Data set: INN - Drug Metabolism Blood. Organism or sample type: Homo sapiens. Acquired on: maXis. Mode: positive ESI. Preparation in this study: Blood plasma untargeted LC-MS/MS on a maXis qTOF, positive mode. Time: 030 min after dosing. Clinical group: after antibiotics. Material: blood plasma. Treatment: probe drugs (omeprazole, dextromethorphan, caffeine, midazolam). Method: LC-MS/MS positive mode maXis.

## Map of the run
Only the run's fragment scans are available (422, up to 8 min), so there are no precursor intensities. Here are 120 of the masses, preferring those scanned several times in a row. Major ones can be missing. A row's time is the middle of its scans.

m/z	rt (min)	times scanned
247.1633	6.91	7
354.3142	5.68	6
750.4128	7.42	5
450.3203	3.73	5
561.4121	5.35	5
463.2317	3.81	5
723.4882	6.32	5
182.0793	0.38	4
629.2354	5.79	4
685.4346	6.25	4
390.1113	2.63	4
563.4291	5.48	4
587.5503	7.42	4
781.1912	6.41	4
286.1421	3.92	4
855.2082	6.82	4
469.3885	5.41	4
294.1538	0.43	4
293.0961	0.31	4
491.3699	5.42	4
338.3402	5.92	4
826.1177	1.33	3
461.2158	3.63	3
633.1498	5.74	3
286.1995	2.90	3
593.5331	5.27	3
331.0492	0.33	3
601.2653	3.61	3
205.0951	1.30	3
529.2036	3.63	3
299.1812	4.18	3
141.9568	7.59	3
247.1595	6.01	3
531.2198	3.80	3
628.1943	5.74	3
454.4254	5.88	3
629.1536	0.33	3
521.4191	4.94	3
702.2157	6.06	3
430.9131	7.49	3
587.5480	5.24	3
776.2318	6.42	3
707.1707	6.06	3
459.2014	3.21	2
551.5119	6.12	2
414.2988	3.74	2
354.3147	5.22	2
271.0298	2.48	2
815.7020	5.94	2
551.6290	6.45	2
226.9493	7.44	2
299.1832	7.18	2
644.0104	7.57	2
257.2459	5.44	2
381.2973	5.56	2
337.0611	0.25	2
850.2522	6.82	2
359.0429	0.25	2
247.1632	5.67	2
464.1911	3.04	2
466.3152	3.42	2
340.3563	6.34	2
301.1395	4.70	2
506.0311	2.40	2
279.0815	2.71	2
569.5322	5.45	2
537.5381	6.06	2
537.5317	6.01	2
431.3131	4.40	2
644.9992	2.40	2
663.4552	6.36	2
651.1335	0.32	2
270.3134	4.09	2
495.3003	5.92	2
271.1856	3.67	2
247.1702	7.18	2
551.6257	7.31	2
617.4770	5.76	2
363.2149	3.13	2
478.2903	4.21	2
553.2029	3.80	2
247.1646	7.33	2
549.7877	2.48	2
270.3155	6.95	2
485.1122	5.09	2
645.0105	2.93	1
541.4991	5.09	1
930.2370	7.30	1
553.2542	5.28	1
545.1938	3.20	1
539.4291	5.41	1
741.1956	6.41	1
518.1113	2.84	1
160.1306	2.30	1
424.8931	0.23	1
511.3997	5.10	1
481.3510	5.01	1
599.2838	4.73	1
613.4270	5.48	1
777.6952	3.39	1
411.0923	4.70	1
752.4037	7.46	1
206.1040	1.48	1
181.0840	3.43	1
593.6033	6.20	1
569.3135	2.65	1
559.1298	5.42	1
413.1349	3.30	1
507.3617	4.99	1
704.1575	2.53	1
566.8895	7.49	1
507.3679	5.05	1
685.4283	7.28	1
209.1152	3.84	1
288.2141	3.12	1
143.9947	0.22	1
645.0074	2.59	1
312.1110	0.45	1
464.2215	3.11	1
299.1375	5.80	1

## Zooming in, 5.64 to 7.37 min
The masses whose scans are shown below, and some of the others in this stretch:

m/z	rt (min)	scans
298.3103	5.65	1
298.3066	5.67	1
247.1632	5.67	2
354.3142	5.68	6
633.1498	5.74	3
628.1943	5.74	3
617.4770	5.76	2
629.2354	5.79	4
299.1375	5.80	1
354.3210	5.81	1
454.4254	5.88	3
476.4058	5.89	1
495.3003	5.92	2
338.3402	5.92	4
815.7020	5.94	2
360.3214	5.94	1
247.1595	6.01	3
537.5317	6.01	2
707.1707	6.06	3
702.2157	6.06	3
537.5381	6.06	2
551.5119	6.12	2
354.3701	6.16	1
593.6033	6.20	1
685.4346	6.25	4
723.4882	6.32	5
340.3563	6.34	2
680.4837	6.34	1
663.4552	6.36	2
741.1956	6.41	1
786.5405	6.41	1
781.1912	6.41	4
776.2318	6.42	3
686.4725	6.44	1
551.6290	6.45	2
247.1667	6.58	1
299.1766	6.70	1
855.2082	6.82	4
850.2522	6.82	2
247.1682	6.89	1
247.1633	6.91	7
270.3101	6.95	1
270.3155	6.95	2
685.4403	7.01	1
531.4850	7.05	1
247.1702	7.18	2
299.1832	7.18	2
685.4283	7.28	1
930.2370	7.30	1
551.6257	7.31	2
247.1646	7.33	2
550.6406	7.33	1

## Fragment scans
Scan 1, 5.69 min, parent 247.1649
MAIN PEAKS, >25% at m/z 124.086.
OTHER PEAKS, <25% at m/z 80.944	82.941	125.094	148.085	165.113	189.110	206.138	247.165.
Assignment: Best ion formula, uncertain: C12H19N6+. This scan alone may not settle the call. Confidence 0.79.
Peak assignments: 247.165 C12H19N6+ (precursor); 206.138 C10H16N5+ loss of C2H3N; 165.113 C8H13N4+ loss of C4H6N2; 148.085 C8H10N3+ loss of C4H9N3; 124.086 C6H10N3+

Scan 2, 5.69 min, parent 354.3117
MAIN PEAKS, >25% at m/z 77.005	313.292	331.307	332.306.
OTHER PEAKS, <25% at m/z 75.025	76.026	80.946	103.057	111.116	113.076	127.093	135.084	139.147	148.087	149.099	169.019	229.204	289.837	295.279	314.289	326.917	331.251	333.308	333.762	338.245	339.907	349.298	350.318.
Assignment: Fragments with one fitting formula: 139.147 C10H19+, 111.116 C8H15+.

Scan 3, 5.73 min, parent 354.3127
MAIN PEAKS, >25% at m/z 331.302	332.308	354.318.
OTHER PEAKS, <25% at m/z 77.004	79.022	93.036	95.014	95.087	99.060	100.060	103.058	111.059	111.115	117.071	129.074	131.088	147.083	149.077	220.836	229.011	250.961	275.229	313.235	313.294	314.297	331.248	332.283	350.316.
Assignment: Fragments with one fitting formula: 111.115 C8H15+, 95.087 C7H11+.

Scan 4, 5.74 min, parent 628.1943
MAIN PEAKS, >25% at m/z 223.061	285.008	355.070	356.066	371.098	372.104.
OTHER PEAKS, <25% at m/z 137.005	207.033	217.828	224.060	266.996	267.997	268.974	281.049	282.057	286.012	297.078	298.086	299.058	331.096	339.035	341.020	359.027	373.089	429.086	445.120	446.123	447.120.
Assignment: Best ion formula, uncertain: C27H34NO16+. This scan alone may not settle the call. Confidence 0.77.
Peak assignments: 446.123 C25H20NO7+; 445.120 C15H25O15+; 429.086 C14H21O15+; 373.089 C19H17O8+; 371.098 C16H19O10+; 356.066 C7H18NO15+; 339.035 C14H11O10+; 331.096 C21H15O4+; 298.086 C20H12NO2+; 285.008 C7H9O12+; 281.049 C9H13O10+; 267.997 C6H6NO11+; 266.996 C7H7O11+; 223.061 C11H11O5+

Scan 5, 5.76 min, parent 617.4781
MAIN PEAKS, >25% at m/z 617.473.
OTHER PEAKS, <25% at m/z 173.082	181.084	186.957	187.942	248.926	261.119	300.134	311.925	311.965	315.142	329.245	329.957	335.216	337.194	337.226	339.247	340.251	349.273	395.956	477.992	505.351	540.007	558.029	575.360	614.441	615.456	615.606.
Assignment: Best ion formula, uncertain: C36H66NaO6+. This scan alone may not settle the call.

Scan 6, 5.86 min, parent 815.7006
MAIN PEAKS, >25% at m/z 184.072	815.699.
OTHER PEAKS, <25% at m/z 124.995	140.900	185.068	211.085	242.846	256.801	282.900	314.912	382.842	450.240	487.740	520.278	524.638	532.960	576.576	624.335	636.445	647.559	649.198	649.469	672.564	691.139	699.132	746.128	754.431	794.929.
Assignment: [M+H]+ of SM 42:1;O2, C47H95N2O6P (rule-based lipid annotation). Sum composition; the individual chains are not resolved.
Peak assignments: 815.699 C47H96N2O6P+ (precursor); 672.564 C39H79NO5P+; 185.068 C4H14N2O4P+; 184.072 C5H15NO4P+

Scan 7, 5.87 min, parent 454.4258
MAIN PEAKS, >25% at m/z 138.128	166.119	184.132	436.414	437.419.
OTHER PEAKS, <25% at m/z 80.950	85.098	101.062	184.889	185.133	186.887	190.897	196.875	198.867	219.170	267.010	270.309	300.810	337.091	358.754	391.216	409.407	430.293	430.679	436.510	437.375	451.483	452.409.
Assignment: Best ion formula, uncertain: C28H56NO3+. Confidence 0.89.
Peak assignments: 436.414 C28H54NO2+ loss of H2O; 409.407 C27H53O2+ loss of CH3NO; 184.132 C10H18NO2+; 138.128 C9H16N+

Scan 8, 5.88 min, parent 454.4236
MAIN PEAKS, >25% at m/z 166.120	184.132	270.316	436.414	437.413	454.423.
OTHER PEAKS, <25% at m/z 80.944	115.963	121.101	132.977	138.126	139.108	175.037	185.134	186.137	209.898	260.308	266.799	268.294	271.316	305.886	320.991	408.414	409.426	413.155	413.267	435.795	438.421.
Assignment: Composition C28H56NO3+; not identified further. This scan alone may not settle the call. Confidence 0.93.
Peak assignments: 454.423 C28H56NO3+ (precursor); 436.414 C28H54NO2+ loss of H2O; 270.316 C18H40N+; 184.132 C10H18NO2+; 121.101 C9H13+

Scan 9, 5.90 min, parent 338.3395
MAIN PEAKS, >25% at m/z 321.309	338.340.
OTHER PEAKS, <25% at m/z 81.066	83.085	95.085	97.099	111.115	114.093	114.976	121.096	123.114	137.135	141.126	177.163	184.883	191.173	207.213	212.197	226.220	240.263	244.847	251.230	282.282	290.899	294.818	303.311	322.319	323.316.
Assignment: Best ion formula, uncertain: C22H44NO+.

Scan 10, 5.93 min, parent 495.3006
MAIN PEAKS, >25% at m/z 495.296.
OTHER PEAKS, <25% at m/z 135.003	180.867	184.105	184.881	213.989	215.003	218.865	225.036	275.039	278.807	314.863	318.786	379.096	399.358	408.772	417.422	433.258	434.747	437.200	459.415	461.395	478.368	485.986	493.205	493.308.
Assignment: Composition C29H45NaO3P+; not identified further. This ion alone may not settle the call.

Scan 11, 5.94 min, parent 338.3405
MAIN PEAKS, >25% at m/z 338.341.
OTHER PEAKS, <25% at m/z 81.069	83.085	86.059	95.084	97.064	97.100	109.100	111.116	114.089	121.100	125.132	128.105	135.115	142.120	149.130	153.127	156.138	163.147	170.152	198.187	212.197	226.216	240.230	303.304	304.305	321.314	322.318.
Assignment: Tentatively the lipid FA 22:1 amide (C22H43NO, [M+H]+). Confidence 0.51.
Peak assignments: 338.341 C22H44NO+ (precursor); 321.314 C22H41O+ loss of NH3; 303.304 C22H39+ loss of H2O + NH3; 240.230 C15H30NO+ loss of C7H14; 226.216 C14H28NO+; 198.187 C12H24NO+; 163.147 C12H19+; 156.138 C9H18NO+; 153.127 C10H17O+; 135.115 C10H15+; 125.132 C9H17+; 121.100 C9H13+; 111.116 C8H15+; 109.100 C8H13+; 97.100 C7H13+; 97.064 C6H9O+; 95.084 C7H11+; 86.059 C4H8NO+; 83.085 C6H11+; 81.069 C6H9+

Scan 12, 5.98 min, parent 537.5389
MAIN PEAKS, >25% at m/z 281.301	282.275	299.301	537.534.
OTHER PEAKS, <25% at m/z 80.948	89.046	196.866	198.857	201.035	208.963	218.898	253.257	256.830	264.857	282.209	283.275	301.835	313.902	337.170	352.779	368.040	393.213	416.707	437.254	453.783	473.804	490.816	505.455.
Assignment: Best ion formula, uncertain: C34H69N2O2+. Some main peaks are unassigned, so the spectrum may be mixed.

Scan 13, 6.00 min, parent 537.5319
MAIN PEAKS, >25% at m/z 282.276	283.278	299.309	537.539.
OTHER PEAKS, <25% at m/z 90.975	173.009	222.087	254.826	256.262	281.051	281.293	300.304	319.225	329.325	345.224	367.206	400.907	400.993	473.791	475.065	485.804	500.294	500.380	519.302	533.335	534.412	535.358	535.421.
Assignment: Composition C34H69N2O2+; not identified further. This scan alone may not settle the call. Some main peaks are unassigned, so the spectrum may be mixed.

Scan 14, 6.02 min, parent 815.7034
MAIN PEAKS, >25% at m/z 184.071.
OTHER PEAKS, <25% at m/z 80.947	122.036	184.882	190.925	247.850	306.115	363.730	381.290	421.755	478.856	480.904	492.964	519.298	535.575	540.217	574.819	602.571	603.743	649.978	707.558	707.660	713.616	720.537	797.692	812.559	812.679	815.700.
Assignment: Best ion formula, uncertain: C47H96N2O6P+.

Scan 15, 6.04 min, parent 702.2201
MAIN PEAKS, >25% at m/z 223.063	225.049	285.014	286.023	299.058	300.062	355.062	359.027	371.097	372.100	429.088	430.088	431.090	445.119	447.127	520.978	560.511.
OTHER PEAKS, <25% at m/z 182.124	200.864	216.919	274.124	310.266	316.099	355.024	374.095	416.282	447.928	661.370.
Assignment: Likely siloxane background ion. This scan alone may not settle the call. Confidence 0.89.

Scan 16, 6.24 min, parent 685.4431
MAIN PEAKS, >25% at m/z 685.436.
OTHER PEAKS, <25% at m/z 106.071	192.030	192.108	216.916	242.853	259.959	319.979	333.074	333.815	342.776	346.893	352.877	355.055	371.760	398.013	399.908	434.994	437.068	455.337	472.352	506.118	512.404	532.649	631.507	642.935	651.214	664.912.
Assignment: Best ion formula, uncertain: C42H63NaO4P+. This ion alone may not settle the call.

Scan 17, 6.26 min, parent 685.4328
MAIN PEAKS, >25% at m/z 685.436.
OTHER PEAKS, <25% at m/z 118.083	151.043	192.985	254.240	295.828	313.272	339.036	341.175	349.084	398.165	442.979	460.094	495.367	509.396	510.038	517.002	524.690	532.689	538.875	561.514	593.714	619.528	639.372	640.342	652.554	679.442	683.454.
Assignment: Composition C42H63NaO4P+; not identified further. This ion alone may not settle the call.

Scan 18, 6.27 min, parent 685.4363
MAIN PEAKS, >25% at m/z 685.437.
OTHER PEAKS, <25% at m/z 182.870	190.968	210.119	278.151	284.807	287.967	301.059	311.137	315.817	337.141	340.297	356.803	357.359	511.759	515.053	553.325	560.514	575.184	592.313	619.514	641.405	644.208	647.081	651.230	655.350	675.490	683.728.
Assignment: Composition C42H63NaO4P+; not identified further. This ion alone may not settle the call.

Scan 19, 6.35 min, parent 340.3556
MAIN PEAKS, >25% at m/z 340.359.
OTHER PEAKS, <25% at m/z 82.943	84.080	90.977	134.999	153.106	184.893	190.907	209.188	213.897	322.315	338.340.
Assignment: Best ion formula, uncertain: C22H46NO+. This scan alone may not settle the call.

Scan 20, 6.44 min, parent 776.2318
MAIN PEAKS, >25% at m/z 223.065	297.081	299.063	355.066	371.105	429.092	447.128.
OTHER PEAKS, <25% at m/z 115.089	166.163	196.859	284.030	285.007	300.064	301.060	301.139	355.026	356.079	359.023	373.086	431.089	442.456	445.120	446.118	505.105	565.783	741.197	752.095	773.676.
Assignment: Likely siloxane background ion. This scan alone may not settle the call. Confidence 0.84.

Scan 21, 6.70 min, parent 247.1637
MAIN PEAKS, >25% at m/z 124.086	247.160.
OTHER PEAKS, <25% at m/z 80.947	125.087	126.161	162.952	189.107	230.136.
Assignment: Composition C12H19N6+; not identified further. This scan alone may not settle the call. Confidence 0.94.
Peak assignments: 124.086 C6H10N3+

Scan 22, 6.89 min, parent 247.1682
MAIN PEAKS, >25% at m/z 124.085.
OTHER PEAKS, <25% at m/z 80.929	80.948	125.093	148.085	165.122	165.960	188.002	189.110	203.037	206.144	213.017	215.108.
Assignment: Best ion formula, uncertain: C12H19N6+. This scan alone may not settle the call. Some main peaks are unassigned, so the spectrum may be mixed.

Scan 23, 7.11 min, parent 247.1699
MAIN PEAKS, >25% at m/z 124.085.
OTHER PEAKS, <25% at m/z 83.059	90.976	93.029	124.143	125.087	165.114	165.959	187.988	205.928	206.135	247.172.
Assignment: Composition C12H19N6+; not identified further. This scan alone may not settle the call. Confidence 0.94.
Peak assignments: 165.114 C8H13N4+ loss of C4H6N2; 124.085 C6H10N3+; 83.059 C4H7N2+

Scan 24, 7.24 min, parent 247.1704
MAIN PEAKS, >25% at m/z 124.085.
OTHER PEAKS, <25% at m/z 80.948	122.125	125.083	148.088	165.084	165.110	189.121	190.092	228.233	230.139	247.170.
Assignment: Best ion formula, uncertain: C16H23O2+. This scan alone may not settle the call. Some main peaks are unassigned, so the spectrum may be mixed.

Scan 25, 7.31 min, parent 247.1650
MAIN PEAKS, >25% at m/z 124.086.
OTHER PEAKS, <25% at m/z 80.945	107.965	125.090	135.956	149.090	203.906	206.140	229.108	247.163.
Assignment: Best ion formula, uncertain: C12H19N6+. This scan alone may not settle the call. Confidence 0.86.
Peak assignments: 206.140 C10H16N5+ loss of C2H3N; 124.086 C6H10N3+

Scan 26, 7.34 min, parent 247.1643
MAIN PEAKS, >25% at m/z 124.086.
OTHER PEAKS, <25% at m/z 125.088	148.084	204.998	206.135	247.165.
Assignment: Best ion formula, uncertain: C12H19N6+. This scan alone may not settle the call. Confidence 0.84.
Peak assignments: 247.165 C12H19N6+ (precursor); 124.086 C6H10N3+

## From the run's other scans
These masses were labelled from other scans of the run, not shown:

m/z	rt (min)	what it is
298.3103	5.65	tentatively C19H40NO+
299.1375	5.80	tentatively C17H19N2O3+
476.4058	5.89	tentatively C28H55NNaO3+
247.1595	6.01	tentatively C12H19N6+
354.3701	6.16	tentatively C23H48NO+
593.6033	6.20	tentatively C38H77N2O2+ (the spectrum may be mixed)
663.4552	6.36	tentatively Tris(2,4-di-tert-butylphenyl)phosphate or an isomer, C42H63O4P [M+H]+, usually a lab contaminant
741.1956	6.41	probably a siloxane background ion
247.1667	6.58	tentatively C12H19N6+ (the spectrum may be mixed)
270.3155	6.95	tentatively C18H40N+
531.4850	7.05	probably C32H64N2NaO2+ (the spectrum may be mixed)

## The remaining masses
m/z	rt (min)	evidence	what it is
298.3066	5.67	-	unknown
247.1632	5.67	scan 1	tentatively C12H19N6+
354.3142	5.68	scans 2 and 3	unknown
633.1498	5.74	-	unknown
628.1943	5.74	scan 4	tentatively C27H34NO16+
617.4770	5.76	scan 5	tentatively C36H66NaO6+
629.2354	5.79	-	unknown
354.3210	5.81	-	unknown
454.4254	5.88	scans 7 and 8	tentatively C28H56NO3+
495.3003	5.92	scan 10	probably C29H45NaO3P+
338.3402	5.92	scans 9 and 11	tentatively FA 22:1 amide, C22H43NO [M+H]+, usually a lab contaminant
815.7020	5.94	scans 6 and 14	SM 42:1;O2, C47H95N2O6P [M+H]+
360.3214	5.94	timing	probably [M+Na]+ of the molecule that gives 338.3402 (tentatively FA 22:1 amide), usually a lab contaminant
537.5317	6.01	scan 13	probably C34H69N2O2+ (the spectrum may be mixed)
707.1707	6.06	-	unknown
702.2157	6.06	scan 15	probably a siloxane background ion
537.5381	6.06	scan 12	tentatively C34H69N2O2+ (the spectrum may be mixed)
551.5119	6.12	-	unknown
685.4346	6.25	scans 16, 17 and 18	tentatively C42H63NaO4P+
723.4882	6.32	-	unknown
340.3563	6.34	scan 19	tentatively C22H46NO+
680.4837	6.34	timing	probably [M+NH4]+ of the molecule that gives 663.4552 (tentatively Tris(2,4-di-tert-butylphenyl)phosphate or an isomer), usually a lab contaminant
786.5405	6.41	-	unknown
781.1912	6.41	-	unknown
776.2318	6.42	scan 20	probably a siloxane background ion
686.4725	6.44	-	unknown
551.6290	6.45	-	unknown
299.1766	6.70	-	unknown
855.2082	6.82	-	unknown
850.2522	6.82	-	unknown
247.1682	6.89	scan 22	tentatively C12H19N6+ (the spectrum may be mixed)
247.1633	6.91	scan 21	probably C12H19N6+
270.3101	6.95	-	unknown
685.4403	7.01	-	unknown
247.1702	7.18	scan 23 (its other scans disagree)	probably C12H19N6+
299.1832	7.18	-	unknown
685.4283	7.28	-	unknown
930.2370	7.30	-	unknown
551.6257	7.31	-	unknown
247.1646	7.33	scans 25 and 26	tentatively C12H19N6+
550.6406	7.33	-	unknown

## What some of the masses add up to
- At 5.92 min, 2 masses probably come from one molecule, tentatively FA 22:1 amide (C22H43NO), usually a lab contaminant: 338.3402 [M+H]+ and 360.3214 [M+Na]+.
- At 6.36 min, 2 masses probably come from one molecule, tentatively Tris(2,4-di-tert-butylphenyl)phosphate or an isomer (C42H63O4P), usually a lab contaminant: 663.4552 [M+H]+ and 680.4837 [M+NH4]+.